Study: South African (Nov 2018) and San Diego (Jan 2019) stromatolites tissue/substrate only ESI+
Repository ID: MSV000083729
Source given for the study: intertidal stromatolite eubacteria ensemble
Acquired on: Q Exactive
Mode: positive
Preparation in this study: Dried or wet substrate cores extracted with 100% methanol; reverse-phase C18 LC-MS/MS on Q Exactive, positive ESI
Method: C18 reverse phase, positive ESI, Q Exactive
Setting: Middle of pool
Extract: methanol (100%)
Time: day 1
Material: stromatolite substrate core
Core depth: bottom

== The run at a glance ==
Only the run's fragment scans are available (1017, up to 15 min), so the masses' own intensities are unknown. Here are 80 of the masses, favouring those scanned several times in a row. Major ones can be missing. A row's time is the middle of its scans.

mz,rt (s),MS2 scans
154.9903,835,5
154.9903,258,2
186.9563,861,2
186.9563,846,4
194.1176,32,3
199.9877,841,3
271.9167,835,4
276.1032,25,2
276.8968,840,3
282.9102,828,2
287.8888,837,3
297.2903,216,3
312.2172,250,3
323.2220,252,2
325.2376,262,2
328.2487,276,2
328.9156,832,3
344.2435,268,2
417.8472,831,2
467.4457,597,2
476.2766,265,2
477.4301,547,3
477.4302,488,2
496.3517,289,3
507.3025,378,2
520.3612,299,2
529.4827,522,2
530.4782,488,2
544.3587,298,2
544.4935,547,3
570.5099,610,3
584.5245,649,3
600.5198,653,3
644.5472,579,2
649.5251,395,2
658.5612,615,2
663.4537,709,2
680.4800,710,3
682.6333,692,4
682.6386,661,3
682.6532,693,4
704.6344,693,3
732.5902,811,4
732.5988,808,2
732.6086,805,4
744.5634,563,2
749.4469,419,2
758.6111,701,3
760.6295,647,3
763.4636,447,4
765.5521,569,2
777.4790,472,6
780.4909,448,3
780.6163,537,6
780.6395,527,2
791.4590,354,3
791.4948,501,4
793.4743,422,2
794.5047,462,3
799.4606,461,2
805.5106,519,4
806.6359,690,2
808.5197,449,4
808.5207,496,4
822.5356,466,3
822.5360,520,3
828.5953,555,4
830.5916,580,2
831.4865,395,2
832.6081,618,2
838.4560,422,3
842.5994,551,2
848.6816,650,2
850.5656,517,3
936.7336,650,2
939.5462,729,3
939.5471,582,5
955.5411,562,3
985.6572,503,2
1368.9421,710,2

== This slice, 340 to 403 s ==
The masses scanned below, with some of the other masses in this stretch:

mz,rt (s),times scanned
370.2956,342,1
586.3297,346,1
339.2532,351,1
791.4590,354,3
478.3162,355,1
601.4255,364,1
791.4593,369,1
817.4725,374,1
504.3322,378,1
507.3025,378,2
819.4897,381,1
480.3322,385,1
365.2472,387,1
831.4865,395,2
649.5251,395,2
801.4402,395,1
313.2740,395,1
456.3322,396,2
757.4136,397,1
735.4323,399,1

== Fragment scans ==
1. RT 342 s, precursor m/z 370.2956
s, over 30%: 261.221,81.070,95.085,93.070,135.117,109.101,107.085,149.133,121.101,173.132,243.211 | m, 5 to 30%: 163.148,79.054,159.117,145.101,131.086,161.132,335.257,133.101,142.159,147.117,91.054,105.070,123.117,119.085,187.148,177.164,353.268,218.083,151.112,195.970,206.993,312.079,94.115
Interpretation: The ion is C21H40NO4+.
Assigned peaks:
- 353.268 C21H37O4+
- 335.257 C21H35O3+
- 261.221 C18H29O+
- 243.211 C18H27+
- 187.148 C14H19+
- 177.164 C13H21+
- 173.132 C13H17+
- 163.148 C12H19+
- 161.132 C12H17+
- 159.117 C12H15+
- 151.112 C10H15O+
- 149.133 C11H17+
- 147.117 C11H15+
- 145.101 C11H13+
- 135.117 C10H15+
- 133.101 C10H13+
- 131.086 C10H11+
- 123.117 C9H15+
- 121.101 C9H13+
- 119.085 C9H11+
- 109.101 C8H13+
- 107.085 C8H11+
- 105.070 C8H9+
- 95.085 C7H11+
- 93.070 C7H9+
- 91.054 C7H7+
- 81.070 C6H9+
- 79.054 C6H7+

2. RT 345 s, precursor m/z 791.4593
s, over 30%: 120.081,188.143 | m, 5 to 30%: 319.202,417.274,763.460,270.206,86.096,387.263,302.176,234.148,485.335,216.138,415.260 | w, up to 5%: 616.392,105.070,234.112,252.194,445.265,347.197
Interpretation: Likely formula C44H62N4O9 ([M+H]+, ion C44H63N4O9+).
Assigned peaks:
- 616.392 C41H50N3O2+
- 445.265 C20H37N4O7+
- 417.274 C24H37N2O4+
- 415.260 C24H35N2O4+
- 387.263 C23H35N2O3+
- 347.197 C19H27N2O4+
- 319.202 C18H27N2O3+
- 302.176 C18H24NO3+
- 270.206 C15H28NO3+
- 234.148 C14H20NO2+
- 234.112 C13H16NO3+
- 216.138 C14H18NO+
- 188.143 C13H18N+
- 120.081 C8H10N+
- 105.070 C8H9+
- 86.096 C5H12N+

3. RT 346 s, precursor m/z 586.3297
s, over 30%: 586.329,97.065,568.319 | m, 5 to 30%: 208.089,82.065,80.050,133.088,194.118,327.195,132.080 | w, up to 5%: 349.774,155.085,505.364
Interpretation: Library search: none. Tentative formulas, best first: C33H49NO6P+, score 0.53; C40H44NO3+, score 0.30; C35H44N3O5+, score 0.14. Under C33H49NO6P+: assigned product ions: 568.319 C33H47NO5P+, 327.195 C21H27O3+, 194.118 C11H16NO2+, 155.085 C12H11+, 132.080 C9H10N+, 97.065 C6H9O+, 82.065 C5H8N+, 80.050 C5H6N+. Precursor loses H2O to 568.319.

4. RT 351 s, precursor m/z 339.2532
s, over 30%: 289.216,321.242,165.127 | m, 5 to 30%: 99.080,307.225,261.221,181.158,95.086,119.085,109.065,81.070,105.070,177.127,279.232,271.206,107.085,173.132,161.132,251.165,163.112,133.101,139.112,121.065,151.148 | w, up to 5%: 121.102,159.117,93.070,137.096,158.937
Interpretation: The ion is C20H35O4+.
Assigned peaks:
- 321.242 C20H33O3+
- 307.225 C19H31O3+
- 289.216 C19H29O2+
- 279.232 C18H31O2+
- 271.206 C19H27O+
- 261.221 C18H29O+
- 251.165 C15H23O3+
- 181.158 C12H21O+
- 177.127 C12H17O+
- 173.132 C13H17+
- 165.127 C11H17O+
- 163.112 C11H15O+
- 161.132 C12H17+
- 159.117 C12H15+
- 151.148 C11H19+
- 139.112 C9H15O+
- 137.096 C9H13O+
- 133.101 C10H13+
- 121.102 C9H13+
- 121.065 C8H9O+
- 119.085 C9H11+
- 109.065 C7H9O+
- 107.085 C8H11+
- 105.070 C8H9+
- 99.080 C6H11O+
- 95.086 C7H11+
- 93.070 C7H9+
- 81.070 C6H9+

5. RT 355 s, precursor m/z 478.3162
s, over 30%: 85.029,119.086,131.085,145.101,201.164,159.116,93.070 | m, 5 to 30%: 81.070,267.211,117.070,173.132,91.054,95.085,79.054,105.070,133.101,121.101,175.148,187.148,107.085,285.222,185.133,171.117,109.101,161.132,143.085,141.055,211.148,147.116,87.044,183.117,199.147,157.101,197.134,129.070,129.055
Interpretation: Likely formula C27H40O6 ([M+NH4]+, ion C27H44NO6+). Likely class: Glycerolipids.
Assigned peaks:
- 285.222 C20H29O+
- 267.211 C20H27+
- 211.148 C16H19+
- 201.164 C15H21+
- 199.147 C15H19+
- 187.148 C14H19+
- 185.133 C14H17+
- 183.117 C14H15+
- 175.148 C13H19+
- 173.132 C13H17+
- 171.117 C13H15+
- 161.132 C12H17+
- 159.116 C12H15+
- 157.101 C12H13+
- 147.116 C11H15+
- 145.101 C11H13+
- 143.085 C11H11+
- 141.055 C7H9O3+
- 133.101 C10H13+
- 131.085 C10H11+
- 129.070 C10H9+
- 129.055 C6H9O3+
- 121.101 C9H13+
- 119.086 C9H11+
- 117.070 C9H9+
- 109.101 C8H13+
- 107.085 C8H11+
- 105.070 C8H9+
- 95.085 C7H11+
- 93.070 C7H9+
- 91.054 C7H7+
- 87.044 C4H7O2+
- 85.029 C4H5O2+
- 81.070 C6H9+
- 79.054 C6H7+

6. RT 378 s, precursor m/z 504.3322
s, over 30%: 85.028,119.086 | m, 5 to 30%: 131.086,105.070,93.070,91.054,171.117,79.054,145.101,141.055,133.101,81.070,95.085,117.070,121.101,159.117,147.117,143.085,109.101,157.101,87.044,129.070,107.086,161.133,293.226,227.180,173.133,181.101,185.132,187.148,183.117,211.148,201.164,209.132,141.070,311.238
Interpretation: The ion is C29H46NO6+.
Assigned peaks:
- 311.238 C22H31O+
- 293.226 C22H29+
- 227.180 C17H23+
- 211.148 C16H19+
- 209.132 C16H17+
- 201.164 C15H21+
- 187.148 C14H19+
- 185.132 C14H17+
- 183.117 C14H15+
- 181.101 C14H13+
- 173.133 C13H17+
- 171.117 C13H15+
- 161.133 C12H17+
- 159.117 C12H15+
- 157.101 C12H13+
- 147.117 C11H15+
- 145.101 C11H13+
- 143.085 C11H11+
- 141.070 C11H9+
- 141.055 C7H9O3+
- 133.101 C10H13+
- 131.086 C10H11+
- 129.070 C10H9+
- 121.101 C9H13+
- 119.086 C9H11+
- 117.070 C9H9+
- 109.101 C8H13+
- 107.086 C8H11+
- 105.070 C8H9+
- 95.085 C7H11+
- 93.070 C7H9+
- 91.054 C7H7+
- 87.044 C4H7O2+
- 85.028 C4H5O2+
- 81.070 C6H9+
- 79.054 C6H7+

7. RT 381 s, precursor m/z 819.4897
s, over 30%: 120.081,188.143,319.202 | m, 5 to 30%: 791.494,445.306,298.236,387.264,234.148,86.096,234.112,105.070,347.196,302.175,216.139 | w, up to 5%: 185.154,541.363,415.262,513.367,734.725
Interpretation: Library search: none. No confident formula. Precursor loses CO to 791.494. Fragments with one fitting formula: 120.081 C8H10N+, 105.070 C8H9+, 86.096 C5H12N+. Often a marker: 120.081 (phenylalanine immonium); isomers are possible.

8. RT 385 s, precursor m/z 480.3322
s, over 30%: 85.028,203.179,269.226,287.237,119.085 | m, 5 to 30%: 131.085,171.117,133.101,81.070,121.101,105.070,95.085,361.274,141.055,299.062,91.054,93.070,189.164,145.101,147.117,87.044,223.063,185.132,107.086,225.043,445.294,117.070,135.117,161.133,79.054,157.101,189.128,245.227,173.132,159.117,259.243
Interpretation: Likely formula C27H42O6 ([M+NH4]+, ion C27H46NO6+).
Assigned peaks:
- 445.294 C27H41O5+
- 361.274 C23H37O3+
- 287.237 C20H31O+
- 269.226 C20H29+
- 259.243 C19H31+
- 245.227 C18H29+
- 203.179 C15H23+
- 189.164 C14H21+
- 189.128 C13H17O+
- 185.132 C14H17+
- 173.132 C13H17+
- 171.117 C13H15+
- 161.133 C12H17+
- 159.117 C12H15+
- 157.101 C12H13+
- 147.117 C11H15+
- 145.101 C11H13+
- 141.055 C7H9O3+
- 135.117 C10H15+
- 133.101 C10H13+
- 131.085 C10H11+
- 121.101 C9H13+
- 119.085 C9H11+
- 117.070 C9H9+
- 107.086 C8H11+
- 105.070 C8H9+
- 95.085 C7H11+
- 93.070 C7H9+
- 91.054 C7H7+
- 87.044 C4H7O2+
- 85.028 C4H5O2+
- 81.070 C6H9+
- 79.054 C6H7+
Ranked candidates for C27H42O6 [M+NH4]+:
- C=C(COCC(O)COC(=O)CCCC=CCC=CCC=CCC=CCCCCC)C(=O)O (21%)
- other (79%)

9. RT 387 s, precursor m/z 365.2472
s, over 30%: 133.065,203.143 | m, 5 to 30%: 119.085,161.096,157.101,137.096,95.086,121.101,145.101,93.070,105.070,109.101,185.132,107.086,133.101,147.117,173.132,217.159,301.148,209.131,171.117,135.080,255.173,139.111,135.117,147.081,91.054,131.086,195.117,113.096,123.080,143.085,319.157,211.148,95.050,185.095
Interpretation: Likely formula C25H32O2 ([M+H]+, ion C25H33O2+). Likely class: Prenol lipids.
Assigned peaks:
- 255.173 C18H23O+
- 217.159 C15H21O+
- 211.148 C16H19+
- 203.143 C14H19O+
- 195.117 C15H15+
- 185.132 C14H17+
- 185.095 C13H13O+
- 173.132 C13H17+
- 171.117 C13H15+
- 161.096 C11H13O+
- 157.101 C12H13+
- 147.117 C11H15+
- 147.081 C10H11O+
- 145.101 C11H13+
- 143.085 C11H11+
- 139.111 C9H15O+
- 137.096 C9H13O+
- 135.117 C10H15+
- 135.080 C9H11O+
- 133.101 C10H13+
- 133.065 C9H9O+
- 131.086 C10H11+
- 123.080 C8H11O+
- 121.101 C9H13+
- 119.085 C9H11+
- 113.096 C7H13O+
- 109.101 C8H13+
- 107.086 C8H11+
- 105.070 C8H9+
- 95.086 C7H11+
- 95.050 C6H7O+
- 93.070 C7H9+
- 91.054 C7H7+
Ranked candidates for C25H32O2 [M+H]+:
- CC(C=O)=CC=CC=C(C)C=CC=C(C)C=CC1=C(C)C(=O)CCC1(C)C (in silico) (9%)
- CC(C=CC1=C(O)CCCC1(C)C)=CC=CC(C)=Cc1ccc(O)c(C)c1 (4%)
- other (87%)

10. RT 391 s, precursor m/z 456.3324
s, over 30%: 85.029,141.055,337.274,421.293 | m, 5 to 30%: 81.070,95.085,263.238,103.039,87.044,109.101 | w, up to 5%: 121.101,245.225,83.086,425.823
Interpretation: Ion formula probably C25H46NO6+.
Assigned peaks:
- 421.293 C25H41O5+
- 337.274 C21H37O3+
- 263.238 C18H31O+
- 245.225 C18H29+
- 141.055 C7H9O3+
- 121.101 C9H13+
- 109.101 C8H13+
- 103.039 C4H7O3+
- 95.085 C7H11+
- 87.044 C4H7O2+
- 85.029 C4H5O2+
- 83.086 C6H11+
- 81.070 C6H9+

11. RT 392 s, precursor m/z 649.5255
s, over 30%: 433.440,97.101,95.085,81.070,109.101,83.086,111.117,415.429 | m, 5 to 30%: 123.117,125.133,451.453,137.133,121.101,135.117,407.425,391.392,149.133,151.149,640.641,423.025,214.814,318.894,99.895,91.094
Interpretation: The ion is C36H73O9+. Likely class: Fatty Acyls.
Assigned peaks:
- 451.453 C30H59O2+
- 407.425 C28H55O+
- 151.149 C11H19+
- 149.133 C11H17+
- 137.133 C10H17+
- 135.117 C10H15+
- 125.133 C9H17+
- 123.117 C9H15+
- 121.101 C9H13+
- 111.117 C8H15+
- 109.101 C8H13+
- 97.101 C7H13+
- 95.085 C7H11+
- 83.086 C6H11+
- 81.070 C6H9+

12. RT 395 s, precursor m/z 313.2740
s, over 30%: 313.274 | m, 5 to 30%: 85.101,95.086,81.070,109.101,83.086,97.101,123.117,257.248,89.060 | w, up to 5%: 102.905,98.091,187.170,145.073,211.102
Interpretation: The ion is C19H37O3+. Likely class: Glycerolipids.
Assigned peaks:
- 313.274 C19H37O3+ precursor
- 257.248 C16H33O2+
- 123.117 C9H15+
- 109.101 C8H13+
- 97.101 C7H13+
- 95.086 C7H11+
- 85.101 C6H13+
- 83.086 C6H11+
- 81.070 C6H9+

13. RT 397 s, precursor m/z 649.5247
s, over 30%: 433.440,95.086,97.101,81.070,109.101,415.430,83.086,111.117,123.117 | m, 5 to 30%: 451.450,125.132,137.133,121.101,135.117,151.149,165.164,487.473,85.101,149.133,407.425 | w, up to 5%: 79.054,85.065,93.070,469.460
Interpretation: The ion is C36H73O9+.
Assigned peaks:
- 487.473 C30H63O4+
- 469.460 C30H61O3+
- 451.450 C30H59O2+
- 407.425 C28H55O+
- 165.164 C12H21+
- 151.149 C11H19+
- 149.133 C11H17+
- 137.133 C10H17+
- 135.117 C10H15+
- 125.132 C9H17+
- 123.117 C9H15+
- 121.101 C9H13+
- 111.117 C8H15+
- 109.101 C8H13+
- 97.101 C7H13+
- 95.086 C7H11+
- 93.070 C7H9+
- 85.101 C6H13+
- 85.065 C5H9O+
- 83.086 C6H11+
- 81.070 C6H9+
- 79.054 C6H7+

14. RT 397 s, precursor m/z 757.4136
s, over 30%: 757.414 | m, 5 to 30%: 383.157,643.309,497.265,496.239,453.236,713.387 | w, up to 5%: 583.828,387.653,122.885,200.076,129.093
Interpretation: Likely formula C41H58N4O8 ([M+Na]+, ion C41H58N4NaO8+). Likely class: Peptidomimetics. This ion alone may not settle the call.
Assigned peaks:
- 757.414 C41H58N4NaO8+ precursor
- 643.309 C34H44N4NaO7+

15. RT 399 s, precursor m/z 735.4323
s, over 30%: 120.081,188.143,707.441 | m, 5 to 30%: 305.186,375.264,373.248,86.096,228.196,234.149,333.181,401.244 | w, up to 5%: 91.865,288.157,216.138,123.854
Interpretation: Elutes with scan 14, and the two masses fit one molecule, C41H58N4O8, as [M+Na]+ there and [M+H]+ here. The ion is then C41H59N4O8+.
Assigned peaks:
- 707.441 C40H59N4O7+
- 401.244 C23H33N2O4+
- 375.264 C22H35N2O3+
- 373.248 C22H33N2O3+
- 333.181 C18H25N2O4+
- 305.186 C17H25N2O3+
- 234.149 C14H20NO2+
- 228.196 C13H26NO2+
- 216.138 C14H18NO+
- 188.143 C13H18N+
- 120.081 C8H10N+
- 86.096 C5H12N+

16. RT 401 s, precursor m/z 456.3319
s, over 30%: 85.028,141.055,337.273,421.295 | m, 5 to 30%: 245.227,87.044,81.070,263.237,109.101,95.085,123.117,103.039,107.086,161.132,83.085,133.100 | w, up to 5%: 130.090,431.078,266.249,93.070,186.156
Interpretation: Ion formula probably C25H46NO6+.
Assigned peaks:
- 421.295 C25H41O5+
- 337.273 C21H37O3+
- 266.249 C17H32NO+
- 263.237 C18H31O+
- 245.227 C18H29+
- 161.132 C12H17+
- 141.055 C7H9O3+
- 133.100 C10H13+
- 123.117 C9H15+
- 109.101 C8H13+
- 107.086 C8H11+
- 103.039 C4H7O3+
- 95.085 C7H11+
- 93.070 C7H9+
- 87.044 C4H7O2+
- 85.028 C4H5O2+
- 83.085 C6H11+
- 81.070 C6H9+

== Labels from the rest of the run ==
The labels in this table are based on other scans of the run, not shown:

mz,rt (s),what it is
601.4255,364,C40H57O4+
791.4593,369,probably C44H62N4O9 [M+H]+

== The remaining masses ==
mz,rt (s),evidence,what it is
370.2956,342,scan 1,C21H40NO4+
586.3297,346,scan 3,not assigned
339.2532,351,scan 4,C20H35O4+
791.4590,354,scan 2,probably C44H62N4O9 [M+H]+
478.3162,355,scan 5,probably C27H40O6 [M+NH4]+
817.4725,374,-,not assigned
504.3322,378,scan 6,C29H46NO6+
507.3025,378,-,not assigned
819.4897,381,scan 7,not assigned
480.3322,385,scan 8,probably C27H42O6 [M+NH4]+
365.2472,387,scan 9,probably C25H32O2 [M+H]+
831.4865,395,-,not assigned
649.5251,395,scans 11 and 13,C36H73O9+
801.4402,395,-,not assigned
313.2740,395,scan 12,C19H37O3+
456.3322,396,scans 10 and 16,tentatively C25H46NO6+
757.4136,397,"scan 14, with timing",probably [M+Na]+ of the molecule that gives 735.4323 (C41H58N4O8)
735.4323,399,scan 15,probably C41H58N4O8 [M+H]+

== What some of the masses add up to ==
- At 399 s, 2 masses probably come from one molecule, C41H58N4O8: 735.4323 [M+H]+ and 757.4136 [M+Na]+.